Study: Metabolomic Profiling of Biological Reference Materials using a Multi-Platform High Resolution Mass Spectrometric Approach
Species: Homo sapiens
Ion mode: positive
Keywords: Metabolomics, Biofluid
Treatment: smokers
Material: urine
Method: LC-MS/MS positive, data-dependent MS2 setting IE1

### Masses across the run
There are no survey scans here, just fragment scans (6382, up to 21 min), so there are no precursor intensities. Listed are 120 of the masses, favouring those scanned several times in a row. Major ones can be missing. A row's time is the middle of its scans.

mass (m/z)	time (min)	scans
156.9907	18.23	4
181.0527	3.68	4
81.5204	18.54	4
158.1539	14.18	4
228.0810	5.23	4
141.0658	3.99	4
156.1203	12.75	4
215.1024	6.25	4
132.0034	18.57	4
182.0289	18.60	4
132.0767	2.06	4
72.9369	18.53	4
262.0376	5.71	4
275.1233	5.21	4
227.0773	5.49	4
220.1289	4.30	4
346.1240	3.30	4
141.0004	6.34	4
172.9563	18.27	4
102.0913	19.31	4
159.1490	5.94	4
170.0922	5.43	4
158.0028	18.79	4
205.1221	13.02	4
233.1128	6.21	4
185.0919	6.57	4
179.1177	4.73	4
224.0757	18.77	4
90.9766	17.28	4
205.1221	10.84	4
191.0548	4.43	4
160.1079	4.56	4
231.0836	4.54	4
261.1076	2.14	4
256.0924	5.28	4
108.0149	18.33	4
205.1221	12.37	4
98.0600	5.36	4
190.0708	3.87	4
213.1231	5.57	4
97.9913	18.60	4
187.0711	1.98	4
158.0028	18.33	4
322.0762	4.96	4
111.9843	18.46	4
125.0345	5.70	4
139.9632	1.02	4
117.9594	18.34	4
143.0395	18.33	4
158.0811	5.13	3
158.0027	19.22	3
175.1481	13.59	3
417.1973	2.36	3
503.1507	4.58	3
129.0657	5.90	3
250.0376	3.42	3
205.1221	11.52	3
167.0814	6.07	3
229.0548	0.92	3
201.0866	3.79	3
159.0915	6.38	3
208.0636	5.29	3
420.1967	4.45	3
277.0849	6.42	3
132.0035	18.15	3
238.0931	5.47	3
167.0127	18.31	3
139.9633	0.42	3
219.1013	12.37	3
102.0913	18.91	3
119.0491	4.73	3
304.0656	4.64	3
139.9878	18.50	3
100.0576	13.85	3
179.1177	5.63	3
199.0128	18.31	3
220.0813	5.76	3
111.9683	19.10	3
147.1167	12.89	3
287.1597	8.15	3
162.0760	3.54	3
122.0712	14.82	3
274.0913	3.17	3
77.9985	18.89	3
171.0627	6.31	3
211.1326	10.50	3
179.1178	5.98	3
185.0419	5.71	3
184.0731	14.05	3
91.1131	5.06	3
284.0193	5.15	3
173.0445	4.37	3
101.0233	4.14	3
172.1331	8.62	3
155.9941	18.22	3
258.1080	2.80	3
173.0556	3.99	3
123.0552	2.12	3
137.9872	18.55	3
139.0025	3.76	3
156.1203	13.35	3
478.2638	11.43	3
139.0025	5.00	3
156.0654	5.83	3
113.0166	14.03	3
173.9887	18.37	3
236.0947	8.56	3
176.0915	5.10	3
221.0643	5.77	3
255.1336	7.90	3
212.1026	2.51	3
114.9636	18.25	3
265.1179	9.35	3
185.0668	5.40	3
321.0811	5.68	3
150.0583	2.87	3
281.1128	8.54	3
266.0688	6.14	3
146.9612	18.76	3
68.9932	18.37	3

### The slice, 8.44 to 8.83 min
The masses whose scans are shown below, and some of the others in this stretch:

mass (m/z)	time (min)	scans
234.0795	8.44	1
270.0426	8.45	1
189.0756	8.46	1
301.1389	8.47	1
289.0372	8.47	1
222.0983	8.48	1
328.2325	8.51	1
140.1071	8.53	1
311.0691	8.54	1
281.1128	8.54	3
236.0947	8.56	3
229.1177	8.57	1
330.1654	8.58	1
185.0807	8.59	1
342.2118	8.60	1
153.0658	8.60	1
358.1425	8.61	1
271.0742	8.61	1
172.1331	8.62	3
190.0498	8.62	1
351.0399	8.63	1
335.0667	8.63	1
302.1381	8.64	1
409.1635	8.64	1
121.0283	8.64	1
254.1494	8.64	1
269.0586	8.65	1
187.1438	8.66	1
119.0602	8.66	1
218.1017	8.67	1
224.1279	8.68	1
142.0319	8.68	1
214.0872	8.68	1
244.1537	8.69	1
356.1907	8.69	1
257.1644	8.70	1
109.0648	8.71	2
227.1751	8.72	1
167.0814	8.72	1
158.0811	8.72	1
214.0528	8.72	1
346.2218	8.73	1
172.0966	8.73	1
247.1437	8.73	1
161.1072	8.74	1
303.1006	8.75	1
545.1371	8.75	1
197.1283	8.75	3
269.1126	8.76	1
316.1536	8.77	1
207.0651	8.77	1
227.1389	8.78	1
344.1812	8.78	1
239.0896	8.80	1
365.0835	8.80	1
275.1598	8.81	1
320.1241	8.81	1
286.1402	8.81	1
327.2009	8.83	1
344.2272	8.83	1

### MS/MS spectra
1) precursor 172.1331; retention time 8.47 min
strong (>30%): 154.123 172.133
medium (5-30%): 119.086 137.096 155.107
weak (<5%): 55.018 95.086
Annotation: [M+H]+, C9H17NO2, NCC1(CC(=O)O)CCCCC1, gabapentin [level 2]. (Carboxylic acids and derivatives).
Assigned peaks:
172.133 C9H18NO2+ (precursor)
155.107 C9H15O2+ (NH3 lost)
154.123 C9H16NO+ (H2O lost)
137.096 C9H13O+ (H2O + NH3 lost)
119.086 C9H11+ (2 H2O + NH3 lost)
95.086 C7H11+ (C2H7NO2 lost)
55.018 C3H3O+

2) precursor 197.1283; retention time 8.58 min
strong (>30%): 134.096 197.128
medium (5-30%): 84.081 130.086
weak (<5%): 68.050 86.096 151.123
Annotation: Composition C10H17N2O2+; not identified further. (p = 1.00). Class: Carboxylic acids and derivatives.
Assigned peaks:
197.128 C10H17N2O2+ (precursor)
134.096 C9H12N+ (CH5NO2 lost)
130.086 C6H12NO2+ (C4H5N lost)
84.081 C5H10N+

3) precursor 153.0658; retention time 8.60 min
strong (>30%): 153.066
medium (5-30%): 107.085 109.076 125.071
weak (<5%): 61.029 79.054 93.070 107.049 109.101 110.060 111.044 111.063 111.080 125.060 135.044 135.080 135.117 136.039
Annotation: Composition C7H9N2O2+; not identified further. May be an in-source fragment. (p = 0.99).
Assigned peaks:
153.066 C7H9N2O2+ (precursor)
136.039 C7H6NO2+ (NH3 lost)
125.071 C6H9N2O+ (CO lost)
111.044 C6H7O2+ (CH2N2 lost)
110.060 C6H8NO+ (HNCO lost)
109.076 C6H9N2+ (CO2 lost)
79.054 C6H7+ (CH2N2O2 lost)
61.029 C2H5O2+ (C5H4N2 lost)

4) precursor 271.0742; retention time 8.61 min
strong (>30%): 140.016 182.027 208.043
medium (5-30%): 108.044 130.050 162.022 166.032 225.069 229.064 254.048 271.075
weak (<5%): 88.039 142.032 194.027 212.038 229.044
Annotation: Composition C11H15N2O4S+; not identified further. (p = 1.00). Class: Carboxylic acids and derivatives.
Assigned peaks:
271.075 C11H15N2O4S+ (precursor)
254.048 C11H12NO4S+ (NH3 lost)
229.064 C9H13N2O3S+ (C2H2O lost)
225.069 C10H13N2O2S+ (CH2O2 lost)
208.043 C10H10NO2S+ (CH5NO2 lost)
182.027 C8H8NO2S+ (C3H7NO2 lost)
166.032 C8H8NOS+
162.022 C5H8NO3S+
140.016 C6H6NOS+
130.050 C5H8NO3+
108.044 C6H6NO+

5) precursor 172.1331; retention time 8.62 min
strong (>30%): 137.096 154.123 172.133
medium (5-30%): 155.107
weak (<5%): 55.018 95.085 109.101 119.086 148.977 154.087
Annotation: [M+H]+, C9H17NO2, NCC1(CC(=O)O)CCCCC1, gabapentin [level 2]. Compound class: Organic acids and derivatives > Carboxylic acids and derivatives.
Assigned peaks:
172.133 C9H18NO2+ (precursor)
155.107 C9H15O2+ (NH3 lost)
154.123 C9H16NO+ (H2O lost)
137.096 C9H13O+ (H2O + NH3 lost)
119.086 C9H11+ (2 H2O + NH3 lost)
109.101 C8H13+ (CH5NO2 lost)
95.085 C7H11+ (C2H7NO2 lost)
55.018 C3H3O+

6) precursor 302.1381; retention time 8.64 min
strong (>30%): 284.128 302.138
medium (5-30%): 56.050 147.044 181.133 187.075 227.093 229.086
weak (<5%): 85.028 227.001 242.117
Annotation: Ion C17H20NO4+, likely [M+H]+ of C17H19NO4; structure open. (p = 0.98). Class: Phenanthrenes and derivatives.
Assigned peaks:
302.138 C17H20NO4+ (precursor)
284.128 C17H18NO3+ (H2O lost)
229.086 C14H13O3+ (C3H7NO lost)
187.075 C12H11O2+
147.044 C9H7O2+
85.028 C4H5O2+
56.050 C3H6N+
Chance of each structure for C17H19NO4 [M+H]+:
Noroxycodone, COc1ccc2c3c1OC1C(=O)CCC4(O)C(C2)NCCC314, p=42%
Oxymorphone, CN1CCC23c4c5ccc(O)c4OC2C(=O)CCC3(O)C1C5, p=9%
COc1ccc2c3c1OC1C(=O)CCC4C(NCCC314)C2O, p=8%
COc1ccc2c3c1OC1C(O)CCC4(O)C5N(C)C25CC314, p=6%
CC1CC(=O)C2Oc3c(O)ccc4c3C23CCNC(C4)C13O, p=5%
not listed, p=30%

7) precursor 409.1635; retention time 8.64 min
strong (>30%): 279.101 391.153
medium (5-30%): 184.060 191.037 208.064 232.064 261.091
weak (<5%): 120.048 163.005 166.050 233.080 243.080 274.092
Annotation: Ion C16H29N2O8S+, likely [M+H]+ of C16H28N2O8S; structure open. (p = 0.92).
Assigned peaks:
391.153 C16H27N2O7S+ (H2O lost)
279.101 C10H19N2O5S+
261.091 C10H17N2O4S+
243.080 C10H15N2O3S+
232.064 C9H14NO4S+
208.064 C7H14NO4S+
191.037 C7H11O4S+
184.060 C8H10NO4+
166.050 C8H8NO3+

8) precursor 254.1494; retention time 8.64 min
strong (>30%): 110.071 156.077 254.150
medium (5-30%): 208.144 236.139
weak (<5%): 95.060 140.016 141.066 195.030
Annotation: [M+H]+ of C12H19N3O3: 2-(hexanoylamino)-3-(1H-imidazol-5-yl)propanoic acid, CCCCCC(=O)NC(Cc1cnc[nH]1)C(=O)O, or an isomer much like it. (p = 0.91). Class: Carboxylic acids and derivatives.
Assigned peaks:
254.150 C12H20N3O3+ (precursor)
236.139 C12H18N3O2+ (H2O lost)
208.144 C11H18N3O+ (CH2O2 lost)
156.077 C6H10N3O2+ (C6H10O lost)
110.071 C5H8N3+
Chance of each structure for C12H19N3O3 [M+H]+:
2-(hexanoylamino)-3-(1H-imidazol-5-yl)propanoic acid, CCCCCC(=O)NC(Cc1cnc[nH]1)C(=O)O, p=37%
His-C6:0, CCCCCC(=O)NC(Cc1ncc[nH]1)C(=O)O, p=4%
not listed, p=59%

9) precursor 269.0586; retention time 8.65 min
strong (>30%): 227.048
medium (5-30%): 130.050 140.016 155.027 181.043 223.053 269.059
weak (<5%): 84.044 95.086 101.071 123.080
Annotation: Ion C11H13N2O4S+, likely [M+H]+ of C11H12N2O4S; structure open. (p = 0.85). Class: Carboxylic acids and derivatives.
Assigned peaks:
269.059 C11H13N2O4S+ (precursor)
227.048 C9H11N2O3S+ (C2H2O lost)
223.053 C10H11N2O2S+ (CH2O2 lost)
181.043 C8H9N2OS+ (C3H4O3 lost)
155.027 C6H7N2OS+
140.016 C6H6NOS+
130.050 C5H8NO3+
84.044 C4H6NO+

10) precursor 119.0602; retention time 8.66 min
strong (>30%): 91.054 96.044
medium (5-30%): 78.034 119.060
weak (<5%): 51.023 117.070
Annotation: Composition C7H7N2+; not identified further.

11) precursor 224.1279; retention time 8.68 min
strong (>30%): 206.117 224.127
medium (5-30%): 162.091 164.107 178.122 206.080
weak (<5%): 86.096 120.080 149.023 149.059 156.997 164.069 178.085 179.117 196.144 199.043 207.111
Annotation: Composition C12H18NO3+; not identified further. (p = 1.00).
Assigned peaks:
224.127 C12H18NO3+ (precursor)
206.117 C12H16NO2+ (H2O lost)
178.122 C11H16NO+ (CH2O2 lost)
164.107 C10H14NO+ (C2H4O2 lost)
162.091 C10H12NO+ (C2H6O2 lost)

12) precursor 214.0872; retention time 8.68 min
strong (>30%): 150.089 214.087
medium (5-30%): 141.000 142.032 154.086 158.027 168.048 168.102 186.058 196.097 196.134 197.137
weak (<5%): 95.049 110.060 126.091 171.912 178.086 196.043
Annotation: Best ion formula, uncertain: C8H17NNaO2S+. Another ion of the same compound would help confirm this.

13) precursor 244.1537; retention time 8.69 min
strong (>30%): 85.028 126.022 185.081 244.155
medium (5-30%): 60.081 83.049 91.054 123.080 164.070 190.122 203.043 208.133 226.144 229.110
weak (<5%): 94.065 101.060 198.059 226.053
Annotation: [M+H]+ of CAR 5:1, C12H21NO4 (rule-based lipid annotation).
Assigned peaks:
244.155 C12H22NO4+ (precursor)
226.144 C12H20NO3+ (H2O lost)
208.133 C12H18NO2+ (2 H2O lost)
190.122 C12H16NO+ (3 H2O lost)
185.081 C9H13O4+ (C3H9N lost)
164.070 C9H10NO2+
123.080 C8H11O+
101.060 C5H9O2+
91.054 C7H7+
85.028 C4H5O2+
83.049 C5H7O+
60.081 C3H10N+

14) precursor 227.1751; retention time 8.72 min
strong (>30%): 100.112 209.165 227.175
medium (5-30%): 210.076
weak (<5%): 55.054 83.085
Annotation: Composition C12H23N2O2+; not identified further. (p = 1.00).
Assigned peaks:
227.175 C12H23N2O2+ (precursor)
209.165 C12H21N2O+ (H2O lost)
100.112 C6H14N+

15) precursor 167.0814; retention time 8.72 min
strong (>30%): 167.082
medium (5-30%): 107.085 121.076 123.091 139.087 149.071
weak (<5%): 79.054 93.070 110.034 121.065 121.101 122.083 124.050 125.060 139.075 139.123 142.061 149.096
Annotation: Ion C8H11N2O2+, likely [M+H]+ of C8H10N2O2; structure open. (p = 0.95).
Assigned peaks:
167.082 C8H11N2O2+ (precursor)
149.071 C8H9N2O+ (H2O lost)
139.087 C7H11N2O+ (CO lost)
125.060 C7H9O2+ (CH2N2 lost)
123.091 C7H11N2+ (CO2 lost)
121.076 C7H9N2+ (CH2O2 lost)
93.070 C7H9+ (CH2N2O2 lost)
79.054 C6H7+ (C2H4N2O2 lost)

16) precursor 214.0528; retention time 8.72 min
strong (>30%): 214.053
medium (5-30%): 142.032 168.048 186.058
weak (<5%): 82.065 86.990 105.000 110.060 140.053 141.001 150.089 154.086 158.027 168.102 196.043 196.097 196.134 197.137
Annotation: Composition C9H12NO3S+; not identified further. (p = 0.96).
Assigned peaks:
214.053 C9H12NO3S+ (precursor)
196.043 C9H10NO2S+ (H2O lost)
186.058 C8H12NO2S+ (CO lost)
168.048 C8H10NOS+ (CH2O2 lost)
158.027 C6H8NO2S+ (C3H4O lost)
154.086 C8H12NO2+ (COS lost)
142.032 C6H8NOS+ (C3H4O2 lost)
141.001 C6H5O2S+ (C3H7NO lost)
140.053 C7H10NS+ (C2H2O3 lost)
110.060 C6H8NO+
105.000 C3H5O2S+

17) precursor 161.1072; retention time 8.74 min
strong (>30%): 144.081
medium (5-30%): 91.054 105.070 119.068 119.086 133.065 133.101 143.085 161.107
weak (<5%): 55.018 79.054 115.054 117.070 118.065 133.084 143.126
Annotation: Composition C10H13N2+; not identified further. (p = 1.00).
Assigned peaks:
161.107 C10H13N2+ (precursor)
144.081 C10H10N+ (NH3 lost)
119.086 C9H11+ (CH2N2 lost)
105.070 C8H9+ (C2H4N2 lost)
91.054 C7H7+ (C3H6N2 lost)

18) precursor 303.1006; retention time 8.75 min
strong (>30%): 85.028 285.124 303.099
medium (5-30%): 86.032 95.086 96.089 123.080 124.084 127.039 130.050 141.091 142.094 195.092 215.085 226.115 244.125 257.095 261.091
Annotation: Neutral losses: C2H2O to 261.091, CH2O2 to 257.095. Small ions: 141.091 C8H13O2+, 130.050 C5H8NO3+, 127.039 C6H7O3+, 123.080 C8H11O+, 95.086 C7H11+, 85.028 C4H5O2+.

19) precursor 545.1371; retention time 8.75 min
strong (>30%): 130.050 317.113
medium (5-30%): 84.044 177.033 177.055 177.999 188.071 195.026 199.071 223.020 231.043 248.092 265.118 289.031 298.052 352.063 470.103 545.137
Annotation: Ion C21H29N4O9S2+, likely [M+H]+ of C21H28N4O9S2; structure open. (p = 0.98). Class: Carboxylic acids and derivatives.
Assigned peaks:
545.137 C21H29N4O9S2+ (precursor)
470.103 C19H24N3O7S2+ (C2H5NO2 lost)
265.118 C13H17N2O4+
248.092 C13H14NO4+
231.043 C8H11N2O4S+
199.071 C8H11N2O4+
188.071 C11H10NO2+
177.055 C10H9O3+
130.050 C5H8NO3+
84.044 C4H6NO+
Chance of each structure for C21H28N4O9S2 [M+H]+:
NC(CSSCC(NC(=O)CCC(NC(=O)Cc1ccccc1)C(=O)O)C(=O)NCC(=O)O)C(=O)O (in silico), p=20%
not listed, p=80%

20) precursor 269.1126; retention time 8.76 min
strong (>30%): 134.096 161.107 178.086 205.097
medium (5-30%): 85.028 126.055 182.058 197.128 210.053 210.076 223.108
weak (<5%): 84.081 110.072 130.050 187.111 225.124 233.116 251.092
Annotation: Ion C12H17N2O5+, likely [M+H]+ of C12H16N2O5; structure open. (p = 0.93). Class: Carboxylic acids and derivatives.
Assigned peaks:
225.124 C11H17N2O3+ (CO2 lost)
223.108 C11H15N2O3+ (CH2O2 lost)
210.076 C10H12NO4+ (C2H5NO lost)
210.053 C10H10O5+•
205.097 C11H13N2O2+ (CH2O2 + H2O lost)
197.128 C10H17N2O2+ (C2O3 lost)
182.058 C9H10O4+•
178.086 C10H12NO2+ (C2H5NO3 lost)
161.107 C10H13N2+
134.096 C9H12N+
130.050 C5H8NO3+
126.055 C6H8NO2+
85.028 C4H5O2+
84.081 C5H10N+
Chance of each structure for C12H16N2O5 [M+H]+:
NC(CCCCn1c(C=O)ccc1C(=O)O)C(=O)O (in silico), p=18%
not listed, p=82%

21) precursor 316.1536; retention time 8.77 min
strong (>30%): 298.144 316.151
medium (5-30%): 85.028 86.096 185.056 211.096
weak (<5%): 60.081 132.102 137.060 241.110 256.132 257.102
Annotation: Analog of Oxymorphone (CN1CCC23c4c5ccc(O)c4OC2C(=O)CCC3(O)C1C5); mass difference +14.0157, +CH2. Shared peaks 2, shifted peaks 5. So [M+H]+ of C18H21NO4. Treat the relationship as a lead only.
Assigned peaks:
316.151 C18H22NO4+ (precursor)
298.144 C18H20NO3+ (H2O lost)
256.132 C16H18NO2+ (C2H4O2 lost)

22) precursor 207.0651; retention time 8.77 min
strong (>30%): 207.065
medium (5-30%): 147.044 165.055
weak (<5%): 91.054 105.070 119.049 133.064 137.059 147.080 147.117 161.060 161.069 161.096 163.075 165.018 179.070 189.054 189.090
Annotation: Composition C11H11O4+; not identified further. (p = 1.00).
Assigned peaks:
207.065 C11H11O4+ (precursor)
189.054 C11H9O3+ (H2O lost)
179.070 C10H11O3+ (CO lost)
165.055 C9H9O3+ (C2H2O lost)
165.018 C8H5O4+ (C3H6 lost)
163.075 C10H11O2+ (CO2 lost)
161.060 C10H9O2+ (CH2O2 lost)
147.044 C9H7O2+ (C2H4O2 lost)
137.059 C8H9O2+ (C3H2O2 lost)
133.064 C9H9O+ (C2H2O3 lost)
119.049 C8H7O+ (C3H4O3 lost)
105.070 C8H9+
91.054 C7H7+

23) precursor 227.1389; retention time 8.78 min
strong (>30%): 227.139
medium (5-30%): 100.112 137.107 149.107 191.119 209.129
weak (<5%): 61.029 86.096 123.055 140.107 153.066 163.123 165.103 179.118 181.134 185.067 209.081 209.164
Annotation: Ion C11H19N2O3+, likely [M+H]+ of C11H18N2O3; structure open. (p = 0.95). Class: Diazines.
Assigned peaks:
227.139 C11H19N2O3+ (precursor)
209.129 C11H17N2O2+ (H2O lost)
191.119 C11H15N2O+ (2 H2O lost)
181.134 C10H17N2O+ (CH2O2 lost)
179.118 C10H15N2O+ (CH4O2 lost)
165.103 C9H13N2O+ (C2H6O2 lost)
163.123 C10H15N2+ (CH2O2 + H2O lost)
153.066 C7H9N2O2+ (C4H10O lost)
149.107 C9H13N2+ (C2H6O3 lost)
140.107 C8H14NO+ (C3H5NO2 lost)
137.107 C8H13N2+ (C3H6O3 lost)
123.055 C6H7N2O+
100.112 C6H14N+
86.096 C5H12N+
61.029 C2H5O2+

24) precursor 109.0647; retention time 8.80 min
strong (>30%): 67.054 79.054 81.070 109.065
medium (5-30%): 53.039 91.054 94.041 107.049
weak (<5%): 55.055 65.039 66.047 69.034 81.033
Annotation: Ion C7H9O+, likely [M+H]+ of C7H8O; structure open. (p = 0.98).
Assigned peaks:
109.065 C7H9O+ (precursor)
94.041 C6H6O+•
91.054 C7H7+ (H2O lost)
81.070 C6H9+ (CO lost)
81.033 C5H5O+ (C2H4 lost)
79.054 C6H7+ (CH2O lost)
67.054 C5H7+ (C2H2O lost)
65.039 C5H5+ (C2H4O lost)
55.055 C4H7+ (C3H2O lost)
53.039 C4H5+ (C3H4O lost)

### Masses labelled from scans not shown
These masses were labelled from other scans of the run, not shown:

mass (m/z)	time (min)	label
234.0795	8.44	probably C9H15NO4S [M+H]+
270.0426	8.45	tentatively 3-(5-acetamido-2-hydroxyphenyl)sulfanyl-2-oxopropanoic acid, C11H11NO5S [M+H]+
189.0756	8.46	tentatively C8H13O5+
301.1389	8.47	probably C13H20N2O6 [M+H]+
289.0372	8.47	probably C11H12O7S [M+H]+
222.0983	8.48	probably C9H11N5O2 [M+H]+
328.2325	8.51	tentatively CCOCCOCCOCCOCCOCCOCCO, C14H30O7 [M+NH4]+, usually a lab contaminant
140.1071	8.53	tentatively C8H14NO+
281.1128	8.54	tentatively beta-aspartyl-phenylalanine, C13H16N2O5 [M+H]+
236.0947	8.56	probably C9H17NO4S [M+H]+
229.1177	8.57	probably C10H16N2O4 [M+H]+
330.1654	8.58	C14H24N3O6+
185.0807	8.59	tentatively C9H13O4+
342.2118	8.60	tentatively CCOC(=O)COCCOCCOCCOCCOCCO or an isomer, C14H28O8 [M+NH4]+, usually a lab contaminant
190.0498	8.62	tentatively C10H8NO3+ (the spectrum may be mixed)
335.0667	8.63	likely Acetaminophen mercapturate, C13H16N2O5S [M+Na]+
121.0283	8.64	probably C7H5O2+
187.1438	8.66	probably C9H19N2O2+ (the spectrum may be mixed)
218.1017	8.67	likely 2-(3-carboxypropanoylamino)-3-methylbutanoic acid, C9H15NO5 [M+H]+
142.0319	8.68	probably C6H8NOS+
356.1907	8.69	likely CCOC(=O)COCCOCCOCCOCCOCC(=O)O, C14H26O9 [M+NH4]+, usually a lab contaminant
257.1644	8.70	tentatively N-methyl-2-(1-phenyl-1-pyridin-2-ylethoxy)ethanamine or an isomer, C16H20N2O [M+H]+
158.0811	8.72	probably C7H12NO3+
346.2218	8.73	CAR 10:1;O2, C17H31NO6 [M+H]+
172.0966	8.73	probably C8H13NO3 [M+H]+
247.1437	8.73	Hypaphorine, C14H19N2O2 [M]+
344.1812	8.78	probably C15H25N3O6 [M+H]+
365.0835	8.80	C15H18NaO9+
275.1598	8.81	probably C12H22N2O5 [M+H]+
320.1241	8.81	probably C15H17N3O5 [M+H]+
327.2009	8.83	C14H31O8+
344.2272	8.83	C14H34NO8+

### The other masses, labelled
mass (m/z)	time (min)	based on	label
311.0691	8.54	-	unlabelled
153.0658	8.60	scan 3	C7H9N2O2+
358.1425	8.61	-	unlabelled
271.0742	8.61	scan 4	C11H15N2O4S+
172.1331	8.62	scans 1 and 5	putatively gabapentin, C9H17NO2 [M+H]+
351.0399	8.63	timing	probably [M+K]+ of the molecule that gives 335.0667 (likely Acetaminophen mercapturate)
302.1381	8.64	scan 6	probably C17H19NO4 [M+H]+
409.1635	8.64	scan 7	probably C16H28N2O8S [M+H]+
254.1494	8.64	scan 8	2-(hexanoylamino)-3-(1H-imidazol-5-yl)propanoic acid or an isomer, C12H19N3O3 [M+H]+
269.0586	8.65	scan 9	probably C11H12N2O4S [M+H]+
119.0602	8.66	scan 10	probably C7H7N2+
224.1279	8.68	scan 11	C12H18NO3+
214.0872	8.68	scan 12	tentatively C8H17NNaO2S+
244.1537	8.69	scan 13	CAR 5:1, C12H21NO4 [M+H]+
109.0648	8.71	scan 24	probably C7H8O [M+H]+
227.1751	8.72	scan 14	C12H23N2O2+
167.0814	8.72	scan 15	probably C8H10N2O2 [M+H]+
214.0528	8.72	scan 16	C9H12NO3S+
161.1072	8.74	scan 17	C10H13N2+
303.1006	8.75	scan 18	unlabelled
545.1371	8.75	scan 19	probably C21H28N4O9S2 [M+H]+
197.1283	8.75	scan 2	C10H17N2O2+
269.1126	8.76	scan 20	probably C12H16N2O5 [M+H]+
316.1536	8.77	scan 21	probably C18H21NO4 [M+H]+
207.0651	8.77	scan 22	C11H11O4+
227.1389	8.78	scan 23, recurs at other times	probably C11H18N2O3 [M+H]+ (perhaps background, or a peak's tail)
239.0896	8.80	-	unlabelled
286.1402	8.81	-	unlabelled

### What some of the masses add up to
- At 8.63 min, 2 masses probably come from one molecule, likely Acetaminophen mercapturate (C13H16N2O5S): 335.0667 [M+Na]+ and 351.0399 [M+K]+.